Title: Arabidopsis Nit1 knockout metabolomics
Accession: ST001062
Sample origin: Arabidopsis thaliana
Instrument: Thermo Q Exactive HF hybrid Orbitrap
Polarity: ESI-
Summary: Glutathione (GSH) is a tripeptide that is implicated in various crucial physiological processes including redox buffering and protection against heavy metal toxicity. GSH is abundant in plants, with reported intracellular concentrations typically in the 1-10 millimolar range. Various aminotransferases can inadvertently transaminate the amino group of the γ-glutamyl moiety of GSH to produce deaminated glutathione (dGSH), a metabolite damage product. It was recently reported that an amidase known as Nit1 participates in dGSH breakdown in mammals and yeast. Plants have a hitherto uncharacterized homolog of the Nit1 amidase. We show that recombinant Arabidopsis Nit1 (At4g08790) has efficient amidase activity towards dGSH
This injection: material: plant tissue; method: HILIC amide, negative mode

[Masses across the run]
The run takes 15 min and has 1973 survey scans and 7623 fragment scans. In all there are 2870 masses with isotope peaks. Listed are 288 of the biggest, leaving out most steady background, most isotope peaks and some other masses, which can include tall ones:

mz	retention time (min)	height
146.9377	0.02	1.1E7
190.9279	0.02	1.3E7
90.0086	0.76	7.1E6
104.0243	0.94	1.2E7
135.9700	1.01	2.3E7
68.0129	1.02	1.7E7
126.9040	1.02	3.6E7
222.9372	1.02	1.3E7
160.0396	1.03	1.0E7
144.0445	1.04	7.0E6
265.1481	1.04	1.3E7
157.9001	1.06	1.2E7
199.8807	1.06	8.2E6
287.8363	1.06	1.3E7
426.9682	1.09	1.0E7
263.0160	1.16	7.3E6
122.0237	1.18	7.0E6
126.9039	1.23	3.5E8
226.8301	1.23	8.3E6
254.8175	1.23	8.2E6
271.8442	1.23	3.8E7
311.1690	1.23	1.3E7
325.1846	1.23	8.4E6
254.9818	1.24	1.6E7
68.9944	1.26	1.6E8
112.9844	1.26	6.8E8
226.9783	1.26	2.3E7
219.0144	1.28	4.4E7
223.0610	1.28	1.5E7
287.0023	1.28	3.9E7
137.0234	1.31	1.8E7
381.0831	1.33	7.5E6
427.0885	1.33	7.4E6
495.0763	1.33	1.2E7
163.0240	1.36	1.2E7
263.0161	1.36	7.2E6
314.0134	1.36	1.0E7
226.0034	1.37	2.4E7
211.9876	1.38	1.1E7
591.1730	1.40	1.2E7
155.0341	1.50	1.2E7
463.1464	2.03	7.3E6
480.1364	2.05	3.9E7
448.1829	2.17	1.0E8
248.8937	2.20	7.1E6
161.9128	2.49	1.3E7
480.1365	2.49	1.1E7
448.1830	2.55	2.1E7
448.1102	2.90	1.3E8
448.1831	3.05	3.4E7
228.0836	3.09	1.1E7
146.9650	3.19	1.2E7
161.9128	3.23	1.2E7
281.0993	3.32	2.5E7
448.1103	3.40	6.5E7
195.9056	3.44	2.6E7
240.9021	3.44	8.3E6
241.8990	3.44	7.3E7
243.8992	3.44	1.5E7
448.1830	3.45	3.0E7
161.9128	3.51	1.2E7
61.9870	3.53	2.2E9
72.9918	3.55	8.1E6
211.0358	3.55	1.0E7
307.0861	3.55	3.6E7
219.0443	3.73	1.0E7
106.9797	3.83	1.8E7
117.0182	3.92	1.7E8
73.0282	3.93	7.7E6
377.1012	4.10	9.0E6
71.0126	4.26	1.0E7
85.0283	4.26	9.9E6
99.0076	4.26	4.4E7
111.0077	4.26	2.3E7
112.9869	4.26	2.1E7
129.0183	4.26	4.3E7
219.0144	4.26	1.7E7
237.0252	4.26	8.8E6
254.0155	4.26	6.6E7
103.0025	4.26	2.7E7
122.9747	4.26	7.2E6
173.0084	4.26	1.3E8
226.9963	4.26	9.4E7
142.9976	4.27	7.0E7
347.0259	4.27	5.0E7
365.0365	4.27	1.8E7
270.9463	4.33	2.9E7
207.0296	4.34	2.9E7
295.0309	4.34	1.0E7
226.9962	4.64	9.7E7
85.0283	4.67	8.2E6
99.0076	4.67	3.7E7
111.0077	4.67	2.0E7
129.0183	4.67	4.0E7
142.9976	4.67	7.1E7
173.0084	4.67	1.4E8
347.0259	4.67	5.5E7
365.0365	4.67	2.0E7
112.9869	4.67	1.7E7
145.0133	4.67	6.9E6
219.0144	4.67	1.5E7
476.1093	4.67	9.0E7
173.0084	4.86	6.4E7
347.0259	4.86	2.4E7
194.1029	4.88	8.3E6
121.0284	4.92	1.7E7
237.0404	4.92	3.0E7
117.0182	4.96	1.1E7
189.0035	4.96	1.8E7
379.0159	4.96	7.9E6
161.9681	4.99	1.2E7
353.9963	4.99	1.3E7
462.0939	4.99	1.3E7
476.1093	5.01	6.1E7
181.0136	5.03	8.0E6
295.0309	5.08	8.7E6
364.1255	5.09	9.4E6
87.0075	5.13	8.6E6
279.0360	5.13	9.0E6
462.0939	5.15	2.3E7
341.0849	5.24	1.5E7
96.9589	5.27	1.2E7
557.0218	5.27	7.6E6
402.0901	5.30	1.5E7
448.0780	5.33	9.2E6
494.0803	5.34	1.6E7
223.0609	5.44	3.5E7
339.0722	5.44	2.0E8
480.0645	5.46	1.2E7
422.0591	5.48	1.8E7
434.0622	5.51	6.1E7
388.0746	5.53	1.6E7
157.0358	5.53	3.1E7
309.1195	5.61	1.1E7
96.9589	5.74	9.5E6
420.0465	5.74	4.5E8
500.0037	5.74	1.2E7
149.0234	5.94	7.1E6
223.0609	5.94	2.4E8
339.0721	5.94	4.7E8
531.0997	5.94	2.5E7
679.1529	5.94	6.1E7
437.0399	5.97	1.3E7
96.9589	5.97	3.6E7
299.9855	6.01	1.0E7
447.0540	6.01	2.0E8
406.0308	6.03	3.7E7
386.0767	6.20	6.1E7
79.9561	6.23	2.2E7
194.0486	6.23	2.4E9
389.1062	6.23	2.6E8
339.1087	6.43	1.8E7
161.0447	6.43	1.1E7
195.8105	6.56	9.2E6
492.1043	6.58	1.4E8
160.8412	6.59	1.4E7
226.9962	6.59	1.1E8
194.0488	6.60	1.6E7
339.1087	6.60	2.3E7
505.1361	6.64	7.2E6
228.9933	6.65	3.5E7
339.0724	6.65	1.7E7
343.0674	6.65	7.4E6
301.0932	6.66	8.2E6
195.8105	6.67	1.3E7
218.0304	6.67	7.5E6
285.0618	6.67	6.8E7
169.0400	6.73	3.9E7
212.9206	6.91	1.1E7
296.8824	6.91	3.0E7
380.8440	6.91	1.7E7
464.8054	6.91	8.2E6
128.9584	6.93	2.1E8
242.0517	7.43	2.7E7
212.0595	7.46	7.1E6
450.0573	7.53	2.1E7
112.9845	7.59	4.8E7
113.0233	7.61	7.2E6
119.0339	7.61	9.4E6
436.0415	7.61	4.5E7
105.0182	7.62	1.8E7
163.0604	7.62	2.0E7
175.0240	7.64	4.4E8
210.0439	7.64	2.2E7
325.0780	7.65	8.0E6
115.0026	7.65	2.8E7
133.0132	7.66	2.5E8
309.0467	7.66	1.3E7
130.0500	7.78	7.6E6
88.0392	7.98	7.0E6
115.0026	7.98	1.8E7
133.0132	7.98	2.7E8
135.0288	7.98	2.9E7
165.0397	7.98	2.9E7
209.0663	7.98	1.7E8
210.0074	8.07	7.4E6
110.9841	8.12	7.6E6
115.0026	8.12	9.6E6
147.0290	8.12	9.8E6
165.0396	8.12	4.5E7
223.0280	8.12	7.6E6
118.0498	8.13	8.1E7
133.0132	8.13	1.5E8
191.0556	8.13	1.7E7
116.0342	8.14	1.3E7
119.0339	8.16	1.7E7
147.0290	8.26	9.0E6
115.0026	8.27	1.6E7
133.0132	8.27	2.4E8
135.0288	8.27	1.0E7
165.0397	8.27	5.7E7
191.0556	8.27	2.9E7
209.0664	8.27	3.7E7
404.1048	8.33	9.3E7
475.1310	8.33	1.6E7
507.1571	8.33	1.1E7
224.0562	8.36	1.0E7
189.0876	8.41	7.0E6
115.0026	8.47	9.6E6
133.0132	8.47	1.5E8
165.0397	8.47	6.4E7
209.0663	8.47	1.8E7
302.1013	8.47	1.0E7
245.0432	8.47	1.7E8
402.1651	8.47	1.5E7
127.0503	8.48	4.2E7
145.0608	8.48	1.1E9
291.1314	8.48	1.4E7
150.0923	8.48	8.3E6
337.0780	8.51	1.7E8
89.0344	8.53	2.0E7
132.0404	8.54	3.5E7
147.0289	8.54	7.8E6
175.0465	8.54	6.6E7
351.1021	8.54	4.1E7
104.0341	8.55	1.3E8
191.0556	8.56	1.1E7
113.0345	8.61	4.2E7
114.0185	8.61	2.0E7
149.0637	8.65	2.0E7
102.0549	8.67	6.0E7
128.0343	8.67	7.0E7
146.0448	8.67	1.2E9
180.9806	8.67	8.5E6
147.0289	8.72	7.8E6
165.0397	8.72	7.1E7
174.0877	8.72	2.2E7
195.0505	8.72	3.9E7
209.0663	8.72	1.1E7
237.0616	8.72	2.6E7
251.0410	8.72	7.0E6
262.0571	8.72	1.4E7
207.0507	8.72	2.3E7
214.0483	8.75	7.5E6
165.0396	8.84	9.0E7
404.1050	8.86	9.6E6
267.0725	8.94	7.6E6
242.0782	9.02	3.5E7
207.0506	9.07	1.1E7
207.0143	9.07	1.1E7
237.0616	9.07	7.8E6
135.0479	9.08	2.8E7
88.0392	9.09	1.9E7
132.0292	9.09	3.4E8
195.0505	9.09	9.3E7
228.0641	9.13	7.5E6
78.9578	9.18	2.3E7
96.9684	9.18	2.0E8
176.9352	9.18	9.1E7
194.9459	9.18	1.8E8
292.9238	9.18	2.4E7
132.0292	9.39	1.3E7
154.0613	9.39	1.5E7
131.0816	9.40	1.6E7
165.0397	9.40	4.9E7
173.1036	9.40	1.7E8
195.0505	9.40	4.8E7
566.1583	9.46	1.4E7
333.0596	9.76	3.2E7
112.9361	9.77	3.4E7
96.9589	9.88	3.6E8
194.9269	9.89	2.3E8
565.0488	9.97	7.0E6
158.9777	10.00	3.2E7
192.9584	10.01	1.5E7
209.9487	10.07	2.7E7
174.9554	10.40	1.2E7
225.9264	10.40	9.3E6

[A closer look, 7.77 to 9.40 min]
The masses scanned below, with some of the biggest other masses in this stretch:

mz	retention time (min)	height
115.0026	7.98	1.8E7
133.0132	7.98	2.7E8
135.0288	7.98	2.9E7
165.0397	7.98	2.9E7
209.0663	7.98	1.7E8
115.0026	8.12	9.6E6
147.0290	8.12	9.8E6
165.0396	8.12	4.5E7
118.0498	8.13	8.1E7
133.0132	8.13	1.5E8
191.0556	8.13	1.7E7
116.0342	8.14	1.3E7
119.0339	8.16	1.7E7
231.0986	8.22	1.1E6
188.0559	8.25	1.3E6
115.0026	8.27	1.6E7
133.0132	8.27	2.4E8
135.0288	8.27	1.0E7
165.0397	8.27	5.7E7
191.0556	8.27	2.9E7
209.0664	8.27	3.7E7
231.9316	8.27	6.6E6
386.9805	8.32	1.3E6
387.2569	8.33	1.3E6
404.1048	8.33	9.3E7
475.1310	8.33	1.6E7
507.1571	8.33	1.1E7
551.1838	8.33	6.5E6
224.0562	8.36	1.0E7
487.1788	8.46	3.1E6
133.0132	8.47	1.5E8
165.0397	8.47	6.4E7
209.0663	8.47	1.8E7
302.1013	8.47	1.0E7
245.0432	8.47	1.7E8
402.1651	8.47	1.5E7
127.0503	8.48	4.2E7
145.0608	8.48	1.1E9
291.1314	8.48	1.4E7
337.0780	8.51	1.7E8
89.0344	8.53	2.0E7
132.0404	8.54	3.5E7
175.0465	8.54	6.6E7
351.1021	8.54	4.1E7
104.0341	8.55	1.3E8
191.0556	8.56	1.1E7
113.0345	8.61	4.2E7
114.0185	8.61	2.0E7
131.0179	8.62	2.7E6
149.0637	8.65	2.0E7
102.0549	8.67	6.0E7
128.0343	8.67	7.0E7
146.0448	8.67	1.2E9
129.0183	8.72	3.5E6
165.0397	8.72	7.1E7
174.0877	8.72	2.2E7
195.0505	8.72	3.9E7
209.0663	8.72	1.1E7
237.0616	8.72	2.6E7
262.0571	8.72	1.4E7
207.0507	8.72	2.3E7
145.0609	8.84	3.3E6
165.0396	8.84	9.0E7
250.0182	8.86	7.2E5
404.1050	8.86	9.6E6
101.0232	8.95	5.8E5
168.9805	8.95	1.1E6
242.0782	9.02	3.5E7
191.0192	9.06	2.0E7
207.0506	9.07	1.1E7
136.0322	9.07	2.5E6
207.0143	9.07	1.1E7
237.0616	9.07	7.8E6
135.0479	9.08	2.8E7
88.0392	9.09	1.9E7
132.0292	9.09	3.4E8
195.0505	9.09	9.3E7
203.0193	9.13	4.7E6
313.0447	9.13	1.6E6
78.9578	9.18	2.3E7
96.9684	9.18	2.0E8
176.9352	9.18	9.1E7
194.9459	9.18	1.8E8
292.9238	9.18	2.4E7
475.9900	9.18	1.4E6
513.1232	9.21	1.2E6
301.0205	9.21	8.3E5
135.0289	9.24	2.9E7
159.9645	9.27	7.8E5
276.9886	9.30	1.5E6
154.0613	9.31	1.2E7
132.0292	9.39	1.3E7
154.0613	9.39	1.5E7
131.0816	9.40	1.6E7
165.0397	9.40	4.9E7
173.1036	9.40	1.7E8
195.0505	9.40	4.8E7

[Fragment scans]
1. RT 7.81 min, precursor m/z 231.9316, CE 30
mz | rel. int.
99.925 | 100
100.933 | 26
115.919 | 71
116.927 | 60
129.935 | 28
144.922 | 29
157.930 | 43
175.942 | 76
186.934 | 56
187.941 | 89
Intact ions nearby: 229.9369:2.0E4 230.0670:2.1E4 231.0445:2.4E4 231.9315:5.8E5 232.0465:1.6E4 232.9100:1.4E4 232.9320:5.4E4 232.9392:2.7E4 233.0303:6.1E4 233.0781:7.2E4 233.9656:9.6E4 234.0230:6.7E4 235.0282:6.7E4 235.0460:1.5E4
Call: Reads as inorganic or metal-containing ion. Confidence 0.80.

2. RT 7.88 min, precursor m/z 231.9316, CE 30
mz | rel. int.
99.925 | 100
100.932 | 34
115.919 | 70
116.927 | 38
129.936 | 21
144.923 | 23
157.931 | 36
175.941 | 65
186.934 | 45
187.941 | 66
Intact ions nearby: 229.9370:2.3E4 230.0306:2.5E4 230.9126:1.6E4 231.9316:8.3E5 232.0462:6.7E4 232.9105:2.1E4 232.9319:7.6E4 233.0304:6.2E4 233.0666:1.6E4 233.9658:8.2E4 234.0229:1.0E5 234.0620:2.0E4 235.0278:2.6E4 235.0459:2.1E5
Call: Reads as inorganic or metal-containing ion. Confidence 0.80.

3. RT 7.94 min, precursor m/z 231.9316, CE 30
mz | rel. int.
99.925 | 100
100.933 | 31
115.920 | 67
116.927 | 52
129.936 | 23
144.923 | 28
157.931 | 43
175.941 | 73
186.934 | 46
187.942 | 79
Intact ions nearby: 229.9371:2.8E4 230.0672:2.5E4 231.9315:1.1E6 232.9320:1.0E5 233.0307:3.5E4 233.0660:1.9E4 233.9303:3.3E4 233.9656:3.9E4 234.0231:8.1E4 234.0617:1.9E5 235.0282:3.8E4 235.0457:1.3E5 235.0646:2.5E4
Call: Reads as inorganic or metal-containing ion. Confidence 0.80.

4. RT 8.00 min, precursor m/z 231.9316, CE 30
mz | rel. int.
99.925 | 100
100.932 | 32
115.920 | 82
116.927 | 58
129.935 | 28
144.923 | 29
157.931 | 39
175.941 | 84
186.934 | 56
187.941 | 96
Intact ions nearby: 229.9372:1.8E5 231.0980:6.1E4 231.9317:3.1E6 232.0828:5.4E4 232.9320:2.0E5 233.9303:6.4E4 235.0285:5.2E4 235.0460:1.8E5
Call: Reads as inorganic or metal-containing ion. Confidence 0.80.

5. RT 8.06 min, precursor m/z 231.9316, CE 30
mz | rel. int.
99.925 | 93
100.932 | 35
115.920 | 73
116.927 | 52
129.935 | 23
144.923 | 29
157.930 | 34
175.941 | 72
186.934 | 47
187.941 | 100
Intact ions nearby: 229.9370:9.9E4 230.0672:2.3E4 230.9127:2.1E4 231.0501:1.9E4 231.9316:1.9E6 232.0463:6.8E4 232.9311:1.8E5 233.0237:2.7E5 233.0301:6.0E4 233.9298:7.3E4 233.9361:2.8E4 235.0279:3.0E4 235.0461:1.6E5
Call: Reads as inorganic or metal-containing ion. Confidence 0.80.

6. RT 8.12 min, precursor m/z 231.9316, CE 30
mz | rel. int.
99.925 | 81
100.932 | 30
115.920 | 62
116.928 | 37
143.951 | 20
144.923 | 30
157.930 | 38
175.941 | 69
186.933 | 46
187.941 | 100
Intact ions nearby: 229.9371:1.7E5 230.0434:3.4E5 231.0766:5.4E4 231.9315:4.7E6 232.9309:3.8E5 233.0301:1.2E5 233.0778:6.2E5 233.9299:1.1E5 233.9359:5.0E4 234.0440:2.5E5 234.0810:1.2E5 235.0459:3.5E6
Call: Reads as inorganic or metal-containing ion. Confidence 0.80.

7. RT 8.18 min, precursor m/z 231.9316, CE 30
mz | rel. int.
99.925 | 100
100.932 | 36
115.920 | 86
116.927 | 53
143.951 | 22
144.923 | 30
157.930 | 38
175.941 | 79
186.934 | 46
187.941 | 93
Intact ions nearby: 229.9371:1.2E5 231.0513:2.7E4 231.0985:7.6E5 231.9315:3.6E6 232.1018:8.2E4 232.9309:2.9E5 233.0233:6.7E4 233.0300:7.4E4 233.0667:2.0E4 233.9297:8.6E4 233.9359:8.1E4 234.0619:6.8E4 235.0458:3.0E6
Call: Reads as inorganic or metal-containing ion. Confidence 0.80.

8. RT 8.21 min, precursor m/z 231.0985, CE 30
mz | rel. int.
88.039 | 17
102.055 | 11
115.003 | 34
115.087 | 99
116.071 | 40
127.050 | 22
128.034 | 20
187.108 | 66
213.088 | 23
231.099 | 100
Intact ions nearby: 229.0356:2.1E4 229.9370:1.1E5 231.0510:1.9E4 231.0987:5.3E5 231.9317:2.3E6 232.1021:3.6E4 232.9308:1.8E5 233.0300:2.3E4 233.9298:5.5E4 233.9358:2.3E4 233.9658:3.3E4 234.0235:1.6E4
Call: [M-H]- of C9H16N2O5; a weak lead is H-val-asp-oh, CC(C)C(N)C(=O)NC(CC(=O)O)C(=O)O or something close to it. Confidence 0.63.
Annotated peaks: 88.039 C3H6NO2-; 102.055 C4H8NO2-; 115.003 C4H3O4-; 115.087 C5H11N2O-; 116.071 C5H10NO2-; 127.050 C5H7N2O2-; 128.034 C5H6NO3-; 187.108 C8H15N2O3-; 231.099 precursor

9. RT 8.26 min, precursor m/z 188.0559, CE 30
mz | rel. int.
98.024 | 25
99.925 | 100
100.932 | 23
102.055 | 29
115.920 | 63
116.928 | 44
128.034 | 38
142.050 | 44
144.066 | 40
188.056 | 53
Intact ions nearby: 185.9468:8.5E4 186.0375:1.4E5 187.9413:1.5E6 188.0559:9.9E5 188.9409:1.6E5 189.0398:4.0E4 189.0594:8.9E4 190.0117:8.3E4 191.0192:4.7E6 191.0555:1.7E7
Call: The ion is C7H10NO5-. Much of the strong signal is not assigned to this ion. The spectrum may be mixed.

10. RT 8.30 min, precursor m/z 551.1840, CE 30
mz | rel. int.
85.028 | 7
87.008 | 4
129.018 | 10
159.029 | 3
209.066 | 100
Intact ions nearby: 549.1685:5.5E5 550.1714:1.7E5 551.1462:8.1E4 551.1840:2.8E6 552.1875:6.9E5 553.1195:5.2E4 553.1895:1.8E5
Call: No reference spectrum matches. Formula candidates: C30H32O8P- 0.28. Low-mass fragments fit 85.028 C4H5O2-.

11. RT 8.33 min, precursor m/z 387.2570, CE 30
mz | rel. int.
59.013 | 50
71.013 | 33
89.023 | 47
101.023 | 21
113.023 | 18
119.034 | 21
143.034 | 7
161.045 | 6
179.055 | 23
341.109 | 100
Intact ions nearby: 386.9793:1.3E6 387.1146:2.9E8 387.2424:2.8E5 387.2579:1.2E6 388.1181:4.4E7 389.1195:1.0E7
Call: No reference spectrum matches. No confident formula. Low-mass fragments fit 113.023 C5H5O3-, 101.023 C4H5O3-, 89.023 C3H5O3-, 71.013 C3H3O2-, 59.013 C2H3O2-. Commonly read as 113.023 (hexuronic acid or hexose fragment), 89.023 (lactate), though other structures fit. The spectrum may be mixed.

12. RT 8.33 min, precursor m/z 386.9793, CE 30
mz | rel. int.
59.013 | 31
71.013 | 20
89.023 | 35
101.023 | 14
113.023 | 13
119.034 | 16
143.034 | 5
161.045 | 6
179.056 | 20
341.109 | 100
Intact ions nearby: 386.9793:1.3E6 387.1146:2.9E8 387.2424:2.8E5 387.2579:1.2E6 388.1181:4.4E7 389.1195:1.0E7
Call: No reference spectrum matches. No confident formula. Low-mass fragments fit 113.023 C5H5O3-, 101.023 C4H5O3-, 89.023 C3H5O3-, 71.013 C3H3O2-, 59.013 C2H3O2-. Commonly read as 89.023 (lactate), though other structures fit. The spectrum may be mixed.

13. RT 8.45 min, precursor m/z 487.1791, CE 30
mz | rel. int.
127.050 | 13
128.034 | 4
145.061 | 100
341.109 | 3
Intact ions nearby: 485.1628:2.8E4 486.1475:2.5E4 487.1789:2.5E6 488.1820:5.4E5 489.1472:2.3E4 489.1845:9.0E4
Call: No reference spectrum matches. Formula candidates: C21H31N2O9S- 0.08.

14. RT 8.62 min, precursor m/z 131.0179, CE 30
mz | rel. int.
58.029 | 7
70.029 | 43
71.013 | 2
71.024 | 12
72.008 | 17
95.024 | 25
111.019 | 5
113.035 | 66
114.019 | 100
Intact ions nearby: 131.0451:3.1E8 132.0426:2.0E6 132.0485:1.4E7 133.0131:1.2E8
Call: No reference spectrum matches. No confident formula. The spectrum may be mixed.

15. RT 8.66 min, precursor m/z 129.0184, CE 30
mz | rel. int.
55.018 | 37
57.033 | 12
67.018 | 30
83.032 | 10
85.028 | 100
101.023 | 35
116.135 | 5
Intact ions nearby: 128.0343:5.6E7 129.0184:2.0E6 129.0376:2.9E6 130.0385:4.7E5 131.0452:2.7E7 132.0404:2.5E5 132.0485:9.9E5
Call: The ion is C5H5O4-. This scan alone may not settle the call. Confidence 0.94. The spectrum may be mixed.
Annotated peaks: 55.018 C3H3O-; 57.033 C3H5O-; 67.018 C4H3O-; 85.028 C4H5O2-; 101.023 C4H5O3-

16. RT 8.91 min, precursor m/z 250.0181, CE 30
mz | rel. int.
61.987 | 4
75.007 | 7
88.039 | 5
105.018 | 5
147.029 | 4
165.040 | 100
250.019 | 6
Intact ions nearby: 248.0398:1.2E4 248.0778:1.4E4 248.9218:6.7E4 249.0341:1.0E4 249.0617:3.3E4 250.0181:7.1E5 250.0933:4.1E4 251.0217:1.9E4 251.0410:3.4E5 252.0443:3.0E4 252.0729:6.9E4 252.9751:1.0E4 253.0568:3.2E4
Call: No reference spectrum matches. No confident formula. Low-mass fragments fit 88.039 C3H6NO2-, 75.007 C2H3O3-.

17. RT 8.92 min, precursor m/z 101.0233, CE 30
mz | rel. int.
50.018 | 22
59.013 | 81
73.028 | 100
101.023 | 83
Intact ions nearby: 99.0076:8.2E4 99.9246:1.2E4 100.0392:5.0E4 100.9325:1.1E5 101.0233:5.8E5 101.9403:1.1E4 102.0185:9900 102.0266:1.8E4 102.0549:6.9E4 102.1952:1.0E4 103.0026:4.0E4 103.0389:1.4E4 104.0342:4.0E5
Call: Tentative composition C4H5O3-. Confidence 0.89.
Annotated peaks: 59.013 C2H3O2-; 73.028 C3H5O2-; 101.023 precursor

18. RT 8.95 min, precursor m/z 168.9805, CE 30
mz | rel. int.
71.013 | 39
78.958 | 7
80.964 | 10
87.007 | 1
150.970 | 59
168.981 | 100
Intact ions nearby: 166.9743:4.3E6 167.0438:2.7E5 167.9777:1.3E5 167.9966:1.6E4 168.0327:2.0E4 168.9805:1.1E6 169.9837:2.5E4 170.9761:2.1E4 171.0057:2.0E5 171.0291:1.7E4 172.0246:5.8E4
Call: Likely 3-sulfolactic acid, O=C(O)C(O)CS(=O)(=O)O (C3H6O6S, [M-H]-). Confidence 0.77.
Annotated peaks: 71.013 C3H3O2-; 80.964 HO3S-; 150.970 C3H3O5S-; 168.981 precursor
Chance of each structure for C3H6O6S [M-H]-: 3-sulfolactic acid, O=C(O)C(O)CS(=O)(=O)O 77%; none of these 23%

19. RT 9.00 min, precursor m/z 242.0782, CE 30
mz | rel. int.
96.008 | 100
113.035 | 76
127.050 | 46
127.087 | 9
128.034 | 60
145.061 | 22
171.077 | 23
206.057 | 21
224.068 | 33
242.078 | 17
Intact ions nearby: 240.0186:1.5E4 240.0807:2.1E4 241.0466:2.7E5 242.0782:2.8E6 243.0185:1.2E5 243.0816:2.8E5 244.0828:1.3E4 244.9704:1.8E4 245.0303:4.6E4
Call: Likely gamma-Glutamyl-beta-cyanoalanine, N#CCC(NC(=O)CCC(N)C(=O)O)C(=O)O (C9H13N3O5, [M-H]-). Confidence 0.81.
Annotated peaks: 96.008 C4H2NO2-; 113.035 C4H5N2O2- from *NC(CC#N)C(=O)O; 127.050 C5H7N2O2-; 127.087 C6H11N2O-; 128.034 C5H6NO3- from *C(=O)CCC(N)C(=O)O; 145.061 C5H9N2O3-; 171.077 C7H11N2O3-; 206.057 C9H8N3O3-; 242.078 precursor
Chance of each structure for C9H13N3O5 [M-H]-: gamma-Glutamyl-beta-cyanoalanine, N#CCC(NC(=O)CCC(N)C(=O)O)C(=O)O 81%; none of these 19%

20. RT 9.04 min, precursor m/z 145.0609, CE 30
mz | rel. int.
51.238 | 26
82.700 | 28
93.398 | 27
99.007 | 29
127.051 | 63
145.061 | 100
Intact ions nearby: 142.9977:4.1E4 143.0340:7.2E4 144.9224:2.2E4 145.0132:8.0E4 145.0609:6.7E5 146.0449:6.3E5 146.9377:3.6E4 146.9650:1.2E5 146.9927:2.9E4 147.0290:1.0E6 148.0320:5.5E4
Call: [M-H]- of C5H10N2O3; a weak lead is Glutamine, NC(=O)CCC(N)C(=O)O or something close to it. This scan alone may not settle the call. Confidence 0.55.
Annotated peaks: 99.007 C4H3O3-; 127.051 C5H7N2O2-; 145.061 precursor
Chance of each structure for C5H10N2O3 [M-H]-: Glutamine, NC(=O)CCC(N)C(=O)O 46%; Ala-gly, CC(N)C(=O)NCC(=O)O 5%; none of these 49%

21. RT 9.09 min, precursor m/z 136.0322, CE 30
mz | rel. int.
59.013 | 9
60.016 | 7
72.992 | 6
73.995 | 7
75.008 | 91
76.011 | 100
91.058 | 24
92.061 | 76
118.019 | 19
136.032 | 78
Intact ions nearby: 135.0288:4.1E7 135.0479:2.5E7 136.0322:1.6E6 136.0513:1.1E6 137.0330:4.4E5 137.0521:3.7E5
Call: Tentative composition C4H7O5-. What was isolated is the M+1 isotope of that ion.

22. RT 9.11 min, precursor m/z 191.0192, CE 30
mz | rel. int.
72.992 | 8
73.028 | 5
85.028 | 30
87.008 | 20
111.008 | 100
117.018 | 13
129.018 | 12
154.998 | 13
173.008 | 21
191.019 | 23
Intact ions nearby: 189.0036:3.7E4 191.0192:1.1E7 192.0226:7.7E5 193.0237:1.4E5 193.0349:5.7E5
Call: Likely Citric acid, O=C(O)CC(O)(CC(=O)O)C(=O)O or a close isomer (C6H8O7, [M-H]-). Confidence 0.81. Class: Carboxylic acids and derivatives.
Annotated peaks: 72.992 C2HO3-; 73.028 C3H5O2-; 85.028 C4H5O2-; 87.008 C3H3O3-; 111.008 C5H3O3-; 117.018 C4H5O4-; 129.018 C5H5O4-; 173.008 C6H5O6-; 191.019 precursor
Chance of each structure for C6H8O7 [M-H]-: Citric acid, O=C(O)CC(O)(CC(=O)O)C(=O)O 46%; none of these 54%

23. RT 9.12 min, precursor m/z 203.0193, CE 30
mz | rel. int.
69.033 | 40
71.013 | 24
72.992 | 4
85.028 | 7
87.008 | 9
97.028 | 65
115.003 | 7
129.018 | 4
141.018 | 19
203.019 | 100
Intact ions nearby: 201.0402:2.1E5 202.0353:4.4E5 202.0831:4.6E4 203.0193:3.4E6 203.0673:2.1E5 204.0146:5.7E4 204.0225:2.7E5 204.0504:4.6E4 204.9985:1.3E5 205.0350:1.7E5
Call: Tentatively Daucic acid, O=C(O)C1=CC(O)C(O)C(C(=O)O)O1 (C7H8O7, [M-H]-). Confidence 0.62.
Annotated peaks: 69.033 C4H5O-; 71.013 C3H3O2-; 72.992 C2HO3-; 85.028 C4H5O2-; 87.008 C3H3O3-; 97.028 C5H5O2-; 115.003 C4H3O4-; 129.018 C5H5O4-; 141.018 C6H5O4-; 203.019 precursor
Chance of each structure for C7H8O7 [M-H]-: Daucic acid, O=C(O)C1=CC(O)C(O)C(C(=O)O)O1 62%; O=C(O)CC(O)C1OC(=O)C(O)=C1O 4%; none of these 34%

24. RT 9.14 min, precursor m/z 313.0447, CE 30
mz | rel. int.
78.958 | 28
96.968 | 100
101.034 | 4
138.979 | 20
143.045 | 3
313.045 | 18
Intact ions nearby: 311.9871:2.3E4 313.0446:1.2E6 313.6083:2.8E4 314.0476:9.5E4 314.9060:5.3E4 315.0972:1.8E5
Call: Tentatively Phosphoribosyl-N-formylglycineamide, O=CNCC(=O)NC1OC(COP(=O)(O)O)C(O)C1O (C8H15N2O9P, [M-H]-). Confidence 0.67.
Annotated peaks: 78.958 O3P-; 96.968 H2O4P-; 101.034 C3H5N2O2-; 138.979 C2H4O5P-; 313.045 precursor
Chance of each structure for C8H15N2O9P [M-H]-: Phosphoribosyl-N-formylglycineamide, O=CNCC(=O)NC1OC(COP(=O)(O)O)C(O)C1O 67%; O=CNCC(=O)NC1OCC(O)C(O)C1OP(=O)(O)O 3%; none of these 30%

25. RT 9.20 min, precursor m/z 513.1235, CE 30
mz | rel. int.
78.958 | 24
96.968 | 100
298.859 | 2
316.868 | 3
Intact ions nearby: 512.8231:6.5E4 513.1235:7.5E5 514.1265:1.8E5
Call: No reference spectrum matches. Formula candidates: C15H30O17P- 0.24.

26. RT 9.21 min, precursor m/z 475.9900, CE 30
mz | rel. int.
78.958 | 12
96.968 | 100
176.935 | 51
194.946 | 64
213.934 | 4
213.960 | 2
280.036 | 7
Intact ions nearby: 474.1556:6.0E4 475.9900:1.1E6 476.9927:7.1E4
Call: Reads as inorganic or metal-containing ion. Confidence 0.80.

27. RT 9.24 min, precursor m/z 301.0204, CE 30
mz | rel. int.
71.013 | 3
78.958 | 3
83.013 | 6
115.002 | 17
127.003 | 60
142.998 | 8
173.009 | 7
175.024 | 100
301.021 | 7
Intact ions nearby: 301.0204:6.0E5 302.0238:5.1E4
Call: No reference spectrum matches. Formula candidates: C11H9O10- 0.84. Top candidate: [M-H]- of C11H10O10. Assuming C11H9O10-: fragment formulas: 173.009 C6H5O6-, 142.998 C5H3O5-, 127.003 C5H3O4-, 115.002 C4H3O4-, 83.013 C4H3O2-.

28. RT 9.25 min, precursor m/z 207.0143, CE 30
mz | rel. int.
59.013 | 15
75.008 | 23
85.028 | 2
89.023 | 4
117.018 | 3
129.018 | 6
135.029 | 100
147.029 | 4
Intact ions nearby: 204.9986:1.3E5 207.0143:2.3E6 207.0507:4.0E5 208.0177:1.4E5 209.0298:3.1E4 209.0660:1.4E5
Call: Ion C6H7O8-, likely [M-H]- of C6H8O8; structure open. Confidence 0.85.
Annotated peaks: 59.013 C2H3O2-; 75.008 C2H3O3-; 129.018 C5H5O4-; 135.029 C4H7O5-
Chance of each structure for C6H8O8 [M-H]-: 3,4-dihydroxy-2-oxalooxybutanoic acid, O=C(O)C(=O)OC(C(=O)O)C(O)CO 29%; none of these 71%

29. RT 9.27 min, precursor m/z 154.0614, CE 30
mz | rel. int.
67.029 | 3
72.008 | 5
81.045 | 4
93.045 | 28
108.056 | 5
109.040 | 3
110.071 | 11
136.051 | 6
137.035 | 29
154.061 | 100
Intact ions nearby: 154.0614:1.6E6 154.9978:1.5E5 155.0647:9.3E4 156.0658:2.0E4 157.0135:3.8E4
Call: Putatively histidine (C6H9N3O2, [M-H]-): NC(Cc1c[nH]cn1)C(=O)O.
Annotated peaks: 67.029 C3H3N2-; 72.008 C2H2NO2-; 81.045 C4H5N2- from *Cc1c[nH]cn1; 93.045 C5H5N2-; 108.056 C5H6N3-; 109.040 C5H5N2O-; 110.071 C5H8N3-; 136.051 C6H6N3O-; 137.035 C6H5N2O2-; 154.061 precursor

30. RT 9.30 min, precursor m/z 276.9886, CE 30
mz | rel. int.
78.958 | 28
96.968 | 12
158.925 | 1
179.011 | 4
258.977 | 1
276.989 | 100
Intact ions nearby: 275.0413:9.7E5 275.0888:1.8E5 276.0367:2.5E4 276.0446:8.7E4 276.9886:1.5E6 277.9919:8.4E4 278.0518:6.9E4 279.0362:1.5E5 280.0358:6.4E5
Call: Neutral formula C5H12O9P2 ([M-H]-); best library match 3-Methyl-1,2,3,4-tetrahydroxybutane-1,3-cyclic bisphosphate, SMILES CC1(CO)OP(=O)(O)OP(=O)(O)OCC1O.
Annotated peaks: 78.958 O3P- metaphosphate; 96.968 H2O4P- dihydrogen phosphate; 158.925 HO6P2-; 179.011 C5H8O5P-; 258.977 C5H9O8P2-; 276.989 precursor

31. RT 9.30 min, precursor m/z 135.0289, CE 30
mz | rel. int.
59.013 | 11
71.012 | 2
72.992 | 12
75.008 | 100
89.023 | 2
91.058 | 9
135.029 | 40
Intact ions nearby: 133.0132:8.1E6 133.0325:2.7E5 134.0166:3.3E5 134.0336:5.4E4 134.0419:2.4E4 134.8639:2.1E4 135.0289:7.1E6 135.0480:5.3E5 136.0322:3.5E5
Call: Threonic acid, C4H8O5, [M-H]-, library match (level 2). SMILES O=C(O)C(O)C(O)CO.
Annotated peaks: 59.013 C2H3O2- acetate or sugar cross-ring ion; 71.012 C3H3O2-; 72.992 C2HO3-; 75.008 C2H3O3-; 89.023 C3H5O3-; 135.029 precursor

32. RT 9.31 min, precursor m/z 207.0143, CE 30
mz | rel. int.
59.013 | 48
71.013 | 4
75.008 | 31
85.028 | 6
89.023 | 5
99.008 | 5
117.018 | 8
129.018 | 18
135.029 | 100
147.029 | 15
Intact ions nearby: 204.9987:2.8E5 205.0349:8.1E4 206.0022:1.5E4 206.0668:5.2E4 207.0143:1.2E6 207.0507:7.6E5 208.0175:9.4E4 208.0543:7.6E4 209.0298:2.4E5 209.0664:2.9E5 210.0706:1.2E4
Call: Ion C6H7O8-, likely [M-H]- of C6H8O8; structure open. Confidence 0.85.
Annotated peaks: 59.013 C2H3O2-; 71.013 C3H3O2-; 75.008 C2H3O3-; 85.028 C4H5O2-; 89.023 C3H5O3-; 99.008 C4H3O3-; 117.018 C4H5O4-; 129.018 C5H5O4-; 135.029 C4H7O5-
Chance of each structure for C6H8O8 [M-H]-: 3,4-dihydroxy-2-oxalooxybutanoic acid, O=C(O)C(=O)OC(C(=O)O)C(O)CO 29%; none of these 71%

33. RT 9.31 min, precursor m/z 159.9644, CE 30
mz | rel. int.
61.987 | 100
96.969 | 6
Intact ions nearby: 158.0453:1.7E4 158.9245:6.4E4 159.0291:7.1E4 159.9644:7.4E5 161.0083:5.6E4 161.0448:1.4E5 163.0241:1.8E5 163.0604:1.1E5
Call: Reads as salt cluster ion (H3NO7P-). Confidence 0.97.

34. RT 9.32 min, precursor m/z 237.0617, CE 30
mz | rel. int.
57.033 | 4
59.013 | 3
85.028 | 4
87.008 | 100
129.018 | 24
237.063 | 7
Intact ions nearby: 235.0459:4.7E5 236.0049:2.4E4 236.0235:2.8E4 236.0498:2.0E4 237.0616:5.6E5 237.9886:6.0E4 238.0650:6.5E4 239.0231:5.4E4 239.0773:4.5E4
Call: The ion is C8H13O8-. Confidence 1.00.
Annotated peaks: 57.033 C3H5O-; 85.028 C4H5O2-; 87.008 C3H3O3-; 129.018 C5H5O4-

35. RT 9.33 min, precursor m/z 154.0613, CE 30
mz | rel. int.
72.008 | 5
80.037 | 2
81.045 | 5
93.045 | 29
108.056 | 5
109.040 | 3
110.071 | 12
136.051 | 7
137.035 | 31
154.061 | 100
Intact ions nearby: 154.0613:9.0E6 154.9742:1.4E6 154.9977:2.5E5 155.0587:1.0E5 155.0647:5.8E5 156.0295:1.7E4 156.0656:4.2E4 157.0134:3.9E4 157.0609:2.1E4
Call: Neutral formula C6H9N3O2 ([M-H]-); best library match histidine, SMILES C(=O)(O)C(N)Cc1c[nH]cn1.
Annotated peaks: 72.008 C2H2NO2-; 81.045 C4H5N2- from *Cc1c[nH]cn1; 93.045 C5H5N2-; 108.056 C5H6N3-; 109.040 C5H5N2O-; 110.071 C5H8N3-; 136.051 C6H6N3O-; 137.035 C6H5N2O2-; 154.061 precursor

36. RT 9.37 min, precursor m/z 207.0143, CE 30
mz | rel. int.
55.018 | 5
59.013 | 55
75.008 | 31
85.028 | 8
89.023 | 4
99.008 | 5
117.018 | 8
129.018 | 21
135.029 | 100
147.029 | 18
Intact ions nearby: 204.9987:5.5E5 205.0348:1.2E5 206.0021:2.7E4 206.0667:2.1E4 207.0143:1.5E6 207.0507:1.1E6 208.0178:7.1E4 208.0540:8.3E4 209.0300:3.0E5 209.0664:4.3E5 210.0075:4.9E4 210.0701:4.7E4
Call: Ion C6H7O8-, likely [M-H]- of C6H8O8; structure open. Confidence 0.85.
Annotated peaks: 55.018 C3H3O-; 59.013 C2H3O2-; 75.008 C2H3O3-; 85.028 C4H5O2-; 99.008 C4H3O3-; 117.018 C4H5O4-; 129.018 C5H5O4-; 135.029 C4H7O5-
Chance of each structure for C6H8O8 [M-H]-: 3,4-dihydroxy-2-oxalooxybutanoic acid, O=C(O)C(=O)OC(C(=O)O)C(O)CO 29%; none of these 71%

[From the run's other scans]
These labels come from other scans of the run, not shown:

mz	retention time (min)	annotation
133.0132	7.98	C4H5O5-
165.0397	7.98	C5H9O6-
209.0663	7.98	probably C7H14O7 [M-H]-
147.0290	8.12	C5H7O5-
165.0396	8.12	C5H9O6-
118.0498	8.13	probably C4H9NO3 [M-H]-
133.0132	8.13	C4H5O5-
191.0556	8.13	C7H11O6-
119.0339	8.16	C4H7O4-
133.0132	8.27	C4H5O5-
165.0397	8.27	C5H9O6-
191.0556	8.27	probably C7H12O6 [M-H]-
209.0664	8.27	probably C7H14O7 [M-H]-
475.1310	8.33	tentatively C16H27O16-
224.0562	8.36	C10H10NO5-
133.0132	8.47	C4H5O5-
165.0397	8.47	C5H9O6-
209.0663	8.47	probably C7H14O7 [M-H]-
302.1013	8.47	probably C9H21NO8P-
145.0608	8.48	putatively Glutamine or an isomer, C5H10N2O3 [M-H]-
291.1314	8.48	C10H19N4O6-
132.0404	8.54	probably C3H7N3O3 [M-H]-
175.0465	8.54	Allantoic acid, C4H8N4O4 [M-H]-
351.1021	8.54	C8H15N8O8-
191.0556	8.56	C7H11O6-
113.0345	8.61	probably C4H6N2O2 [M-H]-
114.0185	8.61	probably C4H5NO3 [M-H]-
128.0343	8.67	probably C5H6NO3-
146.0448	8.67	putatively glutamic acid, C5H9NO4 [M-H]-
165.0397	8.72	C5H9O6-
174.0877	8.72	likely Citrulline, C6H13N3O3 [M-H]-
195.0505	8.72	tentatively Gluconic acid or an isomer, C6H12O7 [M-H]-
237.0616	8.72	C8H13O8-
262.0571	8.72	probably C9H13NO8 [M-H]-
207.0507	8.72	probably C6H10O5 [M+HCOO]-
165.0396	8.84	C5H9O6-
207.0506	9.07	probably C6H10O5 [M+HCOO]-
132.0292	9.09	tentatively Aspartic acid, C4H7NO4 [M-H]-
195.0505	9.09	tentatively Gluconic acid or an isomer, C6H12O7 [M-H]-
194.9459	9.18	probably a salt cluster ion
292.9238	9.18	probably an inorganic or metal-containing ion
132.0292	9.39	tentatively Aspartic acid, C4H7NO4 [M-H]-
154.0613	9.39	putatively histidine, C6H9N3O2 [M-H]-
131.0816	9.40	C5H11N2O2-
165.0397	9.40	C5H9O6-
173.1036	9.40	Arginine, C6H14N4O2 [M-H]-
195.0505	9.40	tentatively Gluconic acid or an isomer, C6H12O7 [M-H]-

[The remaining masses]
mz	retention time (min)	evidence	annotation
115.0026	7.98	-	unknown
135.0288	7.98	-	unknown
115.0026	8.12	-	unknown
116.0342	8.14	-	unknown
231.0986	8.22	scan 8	tentatively H-val-asp-oh or an isomer, C9H16N2O5 [M-H]-
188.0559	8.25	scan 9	probably C7H10NO5- (the spectrum may be mixed)
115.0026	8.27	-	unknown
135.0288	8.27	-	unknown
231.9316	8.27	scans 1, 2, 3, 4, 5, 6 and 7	probably an inorganic or metal-containing ion
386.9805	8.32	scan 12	unknown
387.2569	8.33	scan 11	unknown
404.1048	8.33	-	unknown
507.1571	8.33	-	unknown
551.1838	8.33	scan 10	unknown
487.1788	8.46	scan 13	unknown
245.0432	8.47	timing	probably [M+Cl]- of the molecule that gives 209.0663 (C7H14O7)
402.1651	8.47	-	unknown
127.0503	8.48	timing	probably [M-H-H2O]- of the molecule that gives 145.0608 (putatively Glutamine or an isomer)
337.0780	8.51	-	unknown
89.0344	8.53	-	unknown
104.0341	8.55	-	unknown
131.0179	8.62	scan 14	unknown
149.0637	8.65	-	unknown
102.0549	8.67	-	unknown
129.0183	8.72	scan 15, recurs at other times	probably C5H5O4- (the spectrum may be mixed) (perhaps background, or a peak's tail)
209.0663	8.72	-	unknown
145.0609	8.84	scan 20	tentatively Glutamine or an isomer, C5H10N2O3 [M-H]-
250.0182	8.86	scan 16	unknown
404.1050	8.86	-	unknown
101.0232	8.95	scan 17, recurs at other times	tentatively C4H5O3- (perhaps background, or a peak's tail)
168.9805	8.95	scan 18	likely 3-sulfolactic acid, C3H6O6S [M-H]-
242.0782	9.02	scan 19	likely gamma-Glutamyl-beta-cyanoalanine, C9H13N3O5 [M-H]-
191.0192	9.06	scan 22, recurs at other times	likely Citric acid or an isomer, C6H8O7 [M-H]- (perhaps background, or a peak's tail)
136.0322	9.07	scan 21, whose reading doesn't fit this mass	unknown
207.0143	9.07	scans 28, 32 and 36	probably C6H8O8 [M-H]-
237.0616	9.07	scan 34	C8H13O8-
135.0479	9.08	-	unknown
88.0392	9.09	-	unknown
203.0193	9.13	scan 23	tentatively Daucic acid, C7H8O7 [M-H]-
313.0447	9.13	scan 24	tentatively Phosphoribosyl-N-formylglycineamide, C8H15N2O9P [M-H]-
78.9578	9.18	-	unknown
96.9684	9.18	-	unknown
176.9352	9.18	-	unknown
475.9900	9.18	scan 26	probably an inorganic or metal-containing ion
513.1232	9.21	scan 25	unknown
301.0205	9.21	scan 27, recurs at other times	unknown (perhaps background, or a peak's tail)
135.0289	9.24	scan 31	putatively Threonic acid, C4H8O5 [M-H]-
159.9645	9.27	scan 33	probably a salt cluster ion
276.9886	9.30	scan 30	putatively 3-Methyl-1,2,3,4-tetrahydroxybutane-1,3-cyclic bisphosphate, C5H12O9P2 [M-H]-
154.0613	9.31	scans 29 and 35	putatively histidine, C6H9N3O2 [M-H]-

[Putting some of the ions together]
- At 8.47 min, 2 masses probably come from one molecule, C7H14O7: 209.0663 [M-H]- and 245.0432 [M+Cl]-.
- At 8.48 min, 2 masses probably come from one molecule, putatively Glutamine or an isomer (C5H10N2O3): 145.0608 [M-H]- and 127.0503 [M-H-H2O]-.